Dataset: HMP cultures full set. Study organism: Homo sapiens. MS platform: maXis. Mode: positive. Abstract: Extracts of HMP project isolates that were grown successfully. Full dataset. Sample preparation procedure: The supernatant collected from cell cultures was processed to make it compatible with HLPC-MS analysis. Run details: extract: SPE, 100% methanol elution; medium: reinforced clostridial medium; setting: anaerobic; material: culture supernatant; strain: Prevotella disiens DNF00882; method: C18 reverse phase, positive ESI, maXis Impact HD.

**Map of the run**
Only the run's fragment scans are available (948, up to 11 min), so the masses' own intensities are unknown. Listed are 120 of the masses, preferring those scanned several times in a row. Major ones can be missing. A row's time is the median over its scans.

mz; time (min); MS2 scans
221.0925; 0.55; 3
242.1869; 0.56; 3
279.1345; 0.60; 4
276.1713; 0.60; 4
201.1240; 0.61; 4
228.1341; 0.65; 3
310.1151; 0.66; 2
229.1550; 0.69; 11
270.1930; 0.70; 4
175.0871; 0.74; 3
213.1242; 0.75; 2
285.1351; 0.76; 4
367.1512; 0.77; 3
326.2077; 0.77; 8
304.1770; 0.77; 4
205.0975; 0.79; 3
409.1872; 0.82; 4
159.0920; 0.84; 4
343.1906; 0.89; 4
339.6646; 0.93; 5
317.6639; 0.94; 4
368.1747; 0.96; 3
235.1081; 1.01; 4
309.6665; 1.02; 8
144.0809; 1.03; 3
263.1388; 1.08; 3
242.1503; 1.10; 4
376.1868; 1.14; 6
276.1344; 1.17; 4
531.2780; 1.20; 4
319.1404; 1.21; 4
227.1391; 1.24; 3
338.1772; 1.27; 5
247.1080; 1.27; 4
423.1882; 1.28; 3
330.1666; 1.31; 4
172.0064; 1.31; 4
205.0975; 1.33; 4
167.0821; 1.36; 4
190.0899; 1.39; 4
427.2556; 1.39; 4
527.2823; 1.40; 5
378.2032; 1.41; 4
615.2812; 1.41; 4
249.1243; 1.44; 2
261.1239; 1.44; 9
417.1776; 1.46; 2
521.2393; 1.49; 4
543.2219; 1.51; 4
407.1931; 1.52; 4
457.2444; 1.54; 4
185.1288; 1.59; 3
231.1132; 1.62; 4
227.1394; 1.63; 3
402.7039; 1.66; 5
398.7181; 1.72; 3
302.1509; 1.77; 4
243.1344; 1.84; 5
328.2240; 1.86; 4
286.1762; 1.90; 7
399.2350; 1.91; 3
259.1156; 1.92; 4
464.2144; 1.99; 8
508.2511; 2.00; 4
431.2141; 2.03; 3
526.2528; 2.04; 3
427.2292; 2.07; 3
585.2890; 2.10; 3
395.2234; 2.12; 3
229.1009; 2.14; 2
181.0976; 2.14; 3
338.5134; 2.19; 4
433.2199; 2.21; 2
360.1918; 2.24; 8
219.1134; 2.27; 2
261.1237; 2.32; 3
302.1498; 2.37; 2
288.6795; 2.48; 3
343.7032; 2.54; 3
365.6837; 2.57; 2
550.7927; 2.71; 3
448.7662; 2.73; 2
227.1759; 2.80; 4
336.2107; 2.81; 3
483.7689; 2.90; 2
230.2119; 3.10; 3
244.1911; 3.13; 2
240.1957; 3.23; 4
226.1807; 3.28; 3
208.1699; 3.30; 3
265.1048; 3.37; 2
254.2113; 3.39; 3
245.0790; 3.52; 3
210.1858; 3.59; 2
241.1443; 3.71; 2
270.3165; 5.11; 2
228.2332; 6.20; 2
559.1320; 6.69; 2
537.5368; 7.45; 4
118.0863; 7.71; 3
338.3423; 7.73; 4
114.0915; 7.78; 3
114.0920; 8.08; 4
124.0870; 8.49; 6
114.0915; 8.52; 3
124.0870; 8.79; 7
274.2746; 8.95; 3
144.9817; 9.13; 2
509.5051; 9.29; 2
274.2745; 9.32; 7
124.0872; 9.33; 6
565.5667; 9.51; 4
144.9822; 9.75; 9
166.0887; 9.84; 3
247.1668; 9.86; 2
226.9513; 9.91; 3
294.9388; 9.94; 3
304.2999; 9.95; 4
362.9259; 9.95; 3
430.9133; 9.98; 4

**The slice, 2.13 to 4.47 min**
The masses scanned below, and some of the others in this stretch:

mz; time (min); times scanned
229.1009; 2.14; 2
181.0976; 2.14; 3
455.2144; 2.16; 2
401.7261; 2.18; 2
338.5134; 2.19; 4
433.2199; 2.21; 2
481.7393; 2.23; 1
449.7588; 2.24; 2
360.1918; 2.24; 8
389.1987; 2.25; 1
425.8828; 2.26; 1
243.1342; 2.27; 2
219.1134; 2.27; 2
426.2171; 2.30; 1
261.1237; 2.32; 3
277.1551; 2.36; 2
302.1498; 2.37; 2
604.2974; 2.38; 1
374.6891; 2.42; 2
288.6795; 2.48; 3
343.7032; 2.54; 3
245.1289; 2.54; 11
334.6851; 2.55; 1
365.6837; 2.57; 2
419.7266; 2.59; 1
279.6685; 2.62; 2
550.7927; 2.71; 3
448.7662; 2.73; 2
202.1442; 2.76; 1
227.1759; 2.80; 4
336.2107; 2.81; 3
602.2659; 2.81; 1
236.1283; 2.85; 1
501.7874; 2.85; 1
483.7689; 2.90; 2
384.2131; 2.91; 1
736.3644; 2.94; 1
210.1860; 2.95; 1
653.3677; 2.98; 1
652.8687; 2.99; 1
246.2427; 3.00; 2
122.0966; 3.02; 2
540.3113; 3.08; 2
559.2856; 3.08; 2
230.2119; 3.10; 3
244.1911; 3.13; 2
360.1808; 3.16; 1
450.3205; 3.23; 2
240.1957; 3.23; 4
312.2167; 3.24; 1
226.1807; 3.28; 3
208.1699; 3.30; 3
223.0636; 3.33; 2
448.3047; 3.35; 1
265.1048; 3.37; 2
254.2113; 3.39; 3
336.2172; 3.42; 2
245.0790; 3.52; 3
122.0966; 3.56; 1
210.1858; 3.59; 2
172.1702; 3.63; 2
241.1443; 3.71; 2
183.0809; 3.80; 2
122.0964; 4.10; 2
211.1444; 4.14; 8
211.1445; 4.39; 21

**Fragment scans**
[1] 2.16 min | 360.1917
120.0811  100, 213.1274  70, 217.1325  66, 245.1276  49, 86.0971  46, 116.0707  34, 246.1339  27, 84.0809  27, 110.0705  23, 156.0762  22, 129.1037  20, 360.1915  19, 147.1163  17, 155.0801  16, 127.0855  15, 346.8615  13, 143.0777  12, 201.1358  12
Likely formula C19H25N3O4 ([M+H]+, ion C19H26N3O4+).
Peak assignments:
84.0809 C5H10N+
86.0971 C5H12N+
110.0705 C5H8N3+
116.0707 C5H10NO2+
127.0855 C6H11N2O+
147.1163 C11H15+
156.0762 C6H10N3O2+
213.1274 C15H17O+
217.1325 C13H17N2O+
245.1276 C14H17N2O2+
Structure candidates for C19H25N3O4 [M+H]+, most likely first:
Phe-Pro-Pro, NC(Cc1ccccc1)C(=O)N1CCCC1C(=O)N1CCCC1C(=O)O (38%)
Pro-Phe-Pro, O=C(NC(Cc1ccccc1)C(=O)N1CCCC1C(=O)O)C1CCCN1 (15%)
other (47%)

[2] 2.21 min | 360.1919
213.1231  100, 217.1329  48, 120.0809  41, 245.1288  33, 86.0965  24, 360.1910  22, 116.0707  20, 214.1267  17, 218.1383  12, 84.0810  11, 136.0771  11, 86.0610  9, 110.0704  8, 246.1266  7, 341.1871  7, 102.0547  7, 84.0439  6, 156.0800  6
Likely Phe-Pro-Pro, NC(Cc1ccccc1)C(=O)N1CCCC1C(=O)N1CCCC1C(=O)O or a close isomer (C19H25N3O4, [M+H]+).
Peak assignments:
84.0439 C4H6NO+
84.0810 C5H10N+
86.0610 C4H8NO+
86.0965 C5H12N+
102.0547 C4H8NO2+
110.0704 C5H8N3+
116.0707 C5H10NO2+
156.0800 C11H10N+
213.1231 C10H17N2O3+
217.1329 C13H17N2O+
245.1288 C14H17N2O2+
246.1266 C18H16N+
360.1910 C19H26N3O4+ precursor

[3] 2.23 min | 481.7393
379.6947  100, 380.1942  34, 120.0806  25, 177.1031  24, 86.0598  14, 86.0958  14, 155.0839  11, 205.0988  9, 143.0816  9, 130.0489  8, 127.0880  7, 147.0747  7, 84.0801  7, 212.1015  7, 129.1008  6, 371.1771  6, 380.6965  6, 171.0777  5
Fragments with one fitting formula: 86.0958 C5H12N+, 86.0598 C4H8NO+, 84.0801 C5H10N+. No confident formula. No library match.

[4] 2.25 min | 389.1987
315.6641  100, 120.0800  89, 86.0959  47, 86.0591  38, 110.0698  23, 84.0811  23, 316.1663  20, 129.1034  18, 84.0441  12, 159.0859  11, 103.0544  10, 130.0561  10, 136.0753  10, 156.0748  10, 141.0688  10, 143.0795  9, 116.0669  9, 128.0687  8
Fragments with one fitting formula: 129.1034 C6H13N2O+, 103.0544 C8H7+, 86.0959 C5H12N+, 86.0591 C4H8NO+, 84.0811 C5H10N+, 84.0441 C4H6NO+. Commonly read as 86.0959 (leucine or isoleucine immonium), 84.0811 (lysine or pipecolate immonium), though other structures fit. No confident formula. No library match.

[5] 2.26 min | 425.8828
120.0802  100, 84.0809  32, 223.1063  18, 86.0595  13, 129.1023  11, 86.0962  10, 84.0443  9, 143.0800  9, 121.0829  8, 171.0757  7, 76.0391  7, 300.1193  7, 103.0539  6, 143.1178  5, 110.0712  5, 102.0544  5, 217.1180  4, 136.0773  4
Fragments with one fitting formula: 103.0539 C8H7+, 86.0962 C5H12N+, 86.0595 C4H8NO+, 84.0809 C5H10N+, 84.0443 C4H6NO+, 76.0391 C2H6NO2+. Commonly read as 84.0809 (lysine or pipecolate immonium), though other structures fit. No confident formula. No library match.

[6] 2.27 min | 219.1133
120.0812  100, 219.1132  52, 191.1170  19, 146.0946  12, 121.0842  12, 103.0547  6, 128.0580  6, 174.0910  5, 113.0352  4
Likely formula C12H14N2O2 ([M+H]+, ion C12H15N2O2+).
Peak assignments:
103.0547 C8H7+
174.0910 C11H12NO+ (CH3NO lost)
191.1170 C11H15N2O+ (CO lost)
219.1132 C12H15N2O2+ precursor
Structure candidates for C12H14N2O2 [M+H]+, most likely first:
Cyclo(L-Phe-Ala), CC1NC(=O)C(Cc2ccccc2)NC1=O (45%)
other (55%)

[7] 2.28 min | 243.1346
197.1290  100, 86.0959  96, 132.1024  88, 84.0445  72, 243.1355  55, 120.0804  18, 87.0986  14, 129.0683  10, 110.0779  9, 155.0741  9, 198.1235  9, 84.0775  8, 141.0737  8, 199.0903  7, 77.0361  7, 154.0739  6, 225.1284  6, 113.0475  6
The ion is C11H19N2O4+. Likely class: Carboxylic acids and derivatives.
Peak assignments:
84.0445 C4H6NO+
86.0959 C5H12N+
132.1024 C6H14NO2+
197.1290 C10H17N2O2+ (CH2O2 lost)
243.1355 C11H19N2O4+ precursor
Structure candidates for C11H18N2O4 [M+H]+, most likely first:
Pyroglutamylleucine, CC(C)CC(NC(=O)C1CCC(=O)N1)C(=O)O (22%)
CC(C)CC1NC(=O)C(CCC(=O)O)NC1=O (6%)
PyroglutamylIsoleucine, CCC(C)C(NC(=O)C1CCC(=O)N1)C(=O)O (3%)
other (69%)

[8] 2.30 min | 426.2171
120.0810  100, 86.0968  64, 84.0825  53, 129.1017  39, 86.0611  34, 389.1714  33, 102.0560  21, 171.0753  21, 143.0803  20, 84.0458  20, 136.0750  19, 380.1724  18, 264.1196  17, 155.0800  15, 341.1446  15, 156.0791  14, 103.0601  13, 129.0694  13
Fragments with one fitting formula: 129.0694 C10H9+, 102.0560 C4H8NO2+, 86.0968 C5H12N+, 86.0611 C4H8NO+. Commonly read as 86.0968 (leucine or isoleucine immonium), though other structures fit. No confident formula. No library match.

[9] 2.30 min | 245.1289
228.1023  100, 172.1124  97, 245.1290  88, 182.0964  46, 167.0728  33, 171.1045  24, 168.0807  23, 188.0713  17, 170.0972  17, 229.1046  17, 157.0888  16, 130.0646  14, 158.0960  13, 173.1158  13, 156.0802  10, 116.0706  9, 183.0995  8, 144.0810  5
The ion is C14H17N2O2+.
Peak assignments:
116.0706 C5H10NO2+
130.0646 C9H8N+
144.0810 C10H10N+
156.0802 C11H10N+ (C3H7NO2 lost)
157.0888 C11H11N+•
158.0960 C11H12N+ (C3H5NO2 lost)
167.0728 C12H9N+•
168.0807 C12H10N+ (C2H7NO2 lost)
170.0972 C12H12N+ (C2H5NO2 lost)
171.1045 C12H13N+•
172.1124 C12H14N+ (C2H3NO2 lost)
182.0964 C13H12N+ (CH5NO2 lost)
188.0713 C11H10NO2+ (C3H7N lost)
228.1023 C14H14NO2+ (NH3 lost)
245.1290 C14H17N2O2+ precursor

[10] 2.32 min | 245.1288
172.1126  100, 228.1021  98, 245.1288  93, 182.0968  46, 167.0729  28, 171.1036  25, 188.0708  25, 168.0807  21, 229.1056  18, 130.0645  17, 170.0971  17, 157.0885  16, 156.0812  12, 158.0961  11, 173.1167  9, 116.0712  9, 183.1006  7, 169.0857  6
The ion is C14H17N2O2+.
Peak assignments:
116.0712 C5H10NO2+
130.0645 C9H8N+
156.0812 C11H10N+ (C3H7NO2 lost)
157.0885 C11H11N+•
158.0961 C11H12N+ (C3H5NO2 lost)
167.0729 C12H9N+•
168.0807 C12H10N+ (C2H7NO2 lost)
170.0971 C12H12N+ (C2H5NO2 lost)
171.1036 C12H13N+•
172.1126 C12H14N+ (C2H3NO2 lost)
182.0968 C13H12N+ (CH5NO2 lost)
188.0708 C11H10NO2+ (C3H7N lost)
228.1021 C14H14NO2+ (NH3 lost)
245.1288 C14H17N2O2+ precursor

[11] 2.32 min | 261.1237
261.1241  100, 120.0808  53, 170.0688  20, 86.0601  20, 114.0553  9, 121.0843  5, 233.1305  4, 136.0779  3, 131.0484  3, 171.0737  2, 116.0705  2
Tentative: cyclo(Phe-4-Hyp) (C14H16N2O3, [M+H]+), c1cccc(CC2NC(=O)C3CC(O)CN3C2=O)c1, or a close isomer.
Peak assignments:
114.0553 C5H8NO2+
131.0484 C9H7O+
170.0688 C7H10N2O3+•
261.1241 C14H17N2O3+ precursor

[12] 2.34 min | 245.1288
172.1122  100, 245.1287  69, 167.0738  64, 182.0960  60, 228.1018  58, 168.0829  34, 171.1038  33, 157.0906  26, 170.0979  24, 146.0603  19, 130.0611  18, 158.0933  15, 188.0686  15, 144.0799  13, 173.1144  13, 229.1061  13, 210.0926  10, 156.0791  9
Likely formula C14H16N2O2 ([M+H]+, ion C14H17N2O2+).
Peak assignments:
144.0799 C10H10N+
146.0603 C9H8NO+ (C5H9NO lost)
167.0738 C12H9N+•
171.1038 C12H13N+•
172.1122 C12H14N+ (C2H3NO2 lost)
182.0960 C13H12N+ (CH5NO2 lost)
210.0926 C14H12NO+ (H2O + NH3 lost)
228.1018 C14H14NO2+ (NH3 lost)
245.1287 C14H17N2O2+ precursor
Structure candidates for C14H16N2O2 [M+H]+, most likely first:
CC1(C)NC(C(=O)O)Cc2c1[nH]c1ccccc21 (36%)
CCC1NC(C(=O)O)Cc2c1[nH]c1ccccc21 (18%)
other (46%)

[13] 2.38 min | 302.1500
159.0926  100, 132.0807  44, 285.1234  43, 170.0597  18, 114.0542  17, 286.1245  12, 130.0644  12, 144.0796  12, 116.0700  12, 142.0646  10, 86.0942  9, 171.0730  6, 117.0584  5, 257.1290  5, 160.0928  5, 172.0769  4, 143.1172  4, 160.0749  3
Level 3: C16H19N3O3 | [M+H]+ | trp-pro or isomer | NC(Cc1c[nH]c2ccccc12)C(=O)N1CCCC1C(=O)O.
Peak assignments:
132.0807 C9H10N+
144.0796 C10H10N+
159.0926 C10H11N2+
170.0597 C11H8NO+
257.1290 C15H17N2O2+ (CH3NO lost)
285.1234 C16H17N2O3+ (NH3 lost)

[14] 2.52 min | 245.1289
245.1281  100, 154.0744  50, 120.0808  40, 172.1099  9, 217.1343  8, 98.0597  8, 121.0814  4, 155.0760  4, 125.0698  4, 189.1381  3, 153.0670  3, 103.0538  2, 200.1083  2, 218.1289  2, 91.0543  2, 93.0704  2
The ion is C14H17N2O2+.
Peak assignments:
98.0597 C5H8NO+
103.0538 C8H7+
125.0698 C6H9N2O+
153.0670 C7H9N2O2+ (C7H8 lost)
154.0744 C7H10N2O2+•
189.1381 C12H17N2+ (C2O2 lost)
200.1083 C13H14NO+ (CH3NO lost)
217.1343 C13H17N2O+ (CO lost)
245.1281 C14H17N2O2+ precursor

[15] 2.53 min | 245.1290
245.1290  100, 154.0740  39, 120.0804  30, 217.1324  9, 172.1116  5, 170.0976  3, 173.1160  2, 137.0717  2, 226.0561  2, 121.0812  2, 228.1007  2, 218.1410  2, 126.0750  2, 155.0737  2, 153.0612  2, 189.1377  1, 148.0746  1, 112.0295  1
The ion is C14H17N2O2+.
Peak assignments:
137.0717 C7H9N2O+
154.0740 C7H10N2O2+•
170.0976 C12H12N+ (C2H5NO2 lost)
172.1116 C12H14N+ (C2H3NO2 lost)
217.1324 C13H17N2O+ (CO lost)
228.1007 C14H14NO2+ (NH3 lost)
245.1290 C14H17N2O2+ precursor

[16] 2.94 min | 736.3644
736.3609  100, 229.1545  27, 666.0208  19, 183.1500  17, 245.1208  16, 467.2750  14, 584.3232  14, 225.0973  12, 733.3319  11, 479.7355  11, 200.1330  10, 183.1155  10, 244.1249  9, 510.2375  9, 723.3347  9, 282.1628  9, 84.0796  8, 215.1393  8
Fragments with one fitting formula: 84.0796 C5H10N+. Commonly read as 84.0796 (lysine or pipecolate immonium), though other structures fit. No confident formula. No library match.

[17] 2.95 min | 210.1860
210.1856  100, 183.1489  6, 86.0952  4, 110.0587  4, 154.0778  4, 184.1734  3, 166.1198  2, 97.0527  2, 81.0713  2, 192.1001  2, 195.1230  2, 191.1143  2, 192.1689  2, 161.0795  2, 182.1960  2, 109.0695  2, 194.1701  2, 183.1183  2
Fragments with one fitting formula: 86.0952 C5H12N+. Commonly read as 86.0952 (leucine or isoleucine immonium), though other structures fit. No confident formula. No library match.

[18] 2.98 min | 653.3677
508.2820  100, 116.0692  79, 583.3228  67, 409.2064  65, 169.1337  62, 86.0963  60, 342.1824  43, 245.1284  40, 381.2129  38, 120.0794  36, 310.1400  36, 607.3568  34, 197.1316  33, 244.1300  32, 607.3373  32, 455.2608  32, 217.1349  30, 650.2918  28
Fragments with one fitting formula: 86.0963 C5H12N+. Commonly read as 86.0963 (leucine or isoleucine immonium), though other structures fit. No confident formula. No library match.

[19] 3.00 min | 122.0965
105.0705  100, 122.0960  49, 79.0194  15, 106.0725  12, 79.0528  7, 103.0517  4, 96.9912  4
The ion is C8H12N+.
Peak assignments:
105.0705 C8H9+ (NH3 lost)
122.0960 C8H12N+ precursor

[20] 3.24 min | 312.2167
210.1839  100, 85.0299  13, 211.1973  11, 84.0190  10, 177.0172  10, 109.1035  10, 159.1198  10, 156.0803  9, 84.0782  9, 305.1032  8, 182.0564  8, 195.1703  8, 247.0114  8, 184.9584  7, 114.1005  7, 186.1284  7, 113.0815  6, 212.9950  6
Best ion formula, uncertain: C17H30NO4+.
Peak assignments:
156.0803 C11H10N+
210.1839 C13H24NO+

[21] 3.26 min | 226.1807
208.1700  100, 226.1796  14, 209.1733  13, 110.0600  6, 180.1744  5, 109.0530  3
Likely formula C13H23NO2 ([M+H]+, ion C13H24NO2+).
Peak assignments:
110.0600 C6H8NO+
180.1744 C12H22N+ (CH2O2 lost)
208.1700 C13H22NO+ (H2O lost)
226.1796 C13H24NO2+ precursor

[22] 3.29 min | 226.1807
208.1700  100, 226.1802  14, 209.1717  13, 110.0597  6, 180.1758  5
Likely formula C13H23NO2 ([M+H]+, ion C13H24NO2+).
Peak assignments:
110.0597 C6H8NO+
180.1758 C12H22N+ (CH2O2 lost)
208.1700 C13H22NO+ (H2O lost)
226.1802 C13H24NO2+ precursor

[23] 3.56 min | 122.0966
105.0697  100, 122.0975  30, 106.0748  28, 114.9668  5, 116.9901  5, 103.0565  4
The ion is C8H12N+.
Peak assignments:
105.0697 C8H9+ (NH3 lost)
122.0975 C8H12N+ precursor

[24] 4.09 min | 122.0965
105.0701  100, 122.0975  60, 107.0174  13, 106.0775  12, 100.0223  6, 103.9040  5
The ion is C8H12N+.
Peak assignments:
105.0701 C8H9+ (NH3 lost)
106.0775 C8H10+•
122.0975 C8H12N+ precursor

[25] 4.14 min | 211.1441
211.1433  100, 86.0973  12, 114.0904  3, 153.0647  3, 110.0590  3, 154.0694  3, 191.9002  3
Likely formula C11H18N2O2 ([M+H]+, ion C11H19N2O2+).
Peak assignments:
86.0973 C5H12N+
110.0590 C6H8NO+
114.0904 C6H12NO+ (C5H7NO lost)
153.0647 C7H9N2O2+ (C4H10 lost)
211.1433 C11H19N2O2+ precursor
Structure candidates for C11H18N2O2 [M+H]+, most likely first:
Cyclo(proline-leucine), CC(C)CC1NC(=O)C2CCCN2C1=O (27%)
other (73%)

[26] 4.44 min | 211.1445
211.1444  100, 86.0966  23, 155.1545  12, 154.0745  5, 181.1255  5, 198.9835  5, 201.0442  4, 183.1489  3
Likely formula C11H18N2O2 ([M+H]+, ion C11H19N2O2+).
Peak assignments:
86.0966 C5H12N+
154.0745 C7H10N2O2+•
155.1545 C9H19N2+ (C2O2 lost)
183.1489 C10H19N2O+ (CO lost)
211.1444 C11H19N2O2+ precursor
Structure candidates for C11H18N2O2 [M+H]+, most likely first:
Cyclo(proline-leucine), CC(C)CC1NC(=O)C2CCCN2C1=O (25%)
other (75%)

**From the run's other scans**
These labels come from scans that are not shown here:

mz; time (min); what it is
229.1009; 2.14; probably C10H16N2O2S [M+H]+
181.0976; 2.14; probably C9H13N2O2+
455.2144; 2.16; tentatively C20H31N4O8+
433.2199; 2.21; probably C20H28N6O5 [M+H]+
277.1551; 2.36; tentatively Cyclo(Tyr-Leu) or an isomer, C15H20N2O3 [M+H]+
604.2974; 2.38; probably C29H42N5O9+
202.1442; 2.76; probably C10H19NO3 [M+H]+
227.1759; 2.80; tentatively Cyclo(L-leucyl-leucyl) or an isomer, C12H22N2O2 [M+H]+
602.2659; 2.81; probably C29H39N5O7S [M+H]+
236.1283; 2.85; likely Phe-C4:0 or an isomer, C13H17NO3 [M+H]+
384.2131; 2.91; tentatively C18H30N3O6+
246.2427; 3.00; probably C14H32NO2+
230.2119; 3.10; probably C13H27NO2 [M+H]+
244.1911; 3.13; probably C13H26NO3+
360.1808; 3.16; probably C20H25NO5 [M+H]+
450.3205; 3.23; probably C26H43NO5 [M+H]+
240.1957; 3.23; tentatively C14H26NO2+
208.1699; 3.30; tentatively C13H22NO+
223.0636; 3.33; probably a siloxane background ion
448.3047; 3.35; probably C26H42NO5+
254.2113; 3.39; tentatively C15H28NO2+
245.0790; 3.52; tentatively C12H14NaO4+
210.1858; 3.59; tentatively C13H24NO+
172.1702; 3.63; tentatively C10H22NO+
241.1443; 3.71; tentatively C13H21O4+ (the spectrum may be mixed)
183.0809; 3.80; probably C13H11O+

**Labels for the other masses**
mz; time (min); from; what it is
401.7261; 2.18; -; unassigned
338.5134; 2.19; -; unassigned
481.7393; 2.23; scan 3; unassigned
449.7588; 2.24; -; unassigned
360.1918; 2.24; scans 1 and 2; likely Phe-Pro-Pro or an isomer, C19H25N3O4 [M+H]+
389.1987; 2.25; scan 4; unassigned
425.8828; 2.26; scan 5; unassigned
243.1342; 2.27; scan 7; C11H19N2O4+
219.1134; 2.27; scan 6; probably C12H14N2O2 [M+H]+
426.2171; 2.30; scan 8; unassigned
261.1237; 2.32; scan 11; tentatively cyclo(Phe-4-Hyp) or an isomer, C14H16N2O3 [M+H]+
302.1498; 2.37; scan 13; tentatively trp-pro or an isomer, C16H19N3O3 [M+H]+
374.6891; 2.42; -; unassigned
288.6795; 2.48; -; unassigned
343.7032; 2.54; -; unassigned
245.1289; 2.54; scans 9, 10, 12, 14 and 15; probably C14H16N2O2 [M+H]+
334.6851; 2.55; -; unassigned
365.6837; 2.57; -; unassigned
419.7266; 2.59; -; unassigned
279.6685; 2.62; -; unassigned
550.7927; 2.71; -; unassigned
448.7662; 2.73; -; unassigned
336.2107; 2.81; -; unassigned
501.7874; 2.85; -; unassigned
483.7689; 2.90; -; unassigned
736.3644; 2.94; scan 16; unassigned
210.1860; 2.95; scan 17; unassigned
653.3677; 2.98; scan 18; unassigned
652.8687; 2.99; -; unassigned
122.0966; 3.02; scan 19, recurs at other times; C8H12N+ (perhaps background, or a peak's tail)
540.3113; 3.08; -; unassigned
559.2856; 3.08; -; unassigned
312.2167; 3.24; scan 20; tentatively C17H30NO4+
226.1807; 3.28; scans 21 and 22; probably C13H23NO2 [M+H]+
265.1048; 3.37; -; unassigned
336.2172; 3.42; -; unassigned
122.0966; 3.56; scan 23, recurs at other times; C8H12N+ (perhaps background, or a peak's tail)
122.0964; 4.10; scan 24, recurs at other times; C8H12N+ (perhaps background, or a peak's tail)
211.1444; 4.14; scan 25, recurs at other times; probably C11H18N2O2 [M+H]+ (perhaps background, or a peak's tail)
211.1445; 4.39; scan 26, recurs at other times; probably C11H18N2O2 [M+H]+ (perhaps background, or a peak's tail)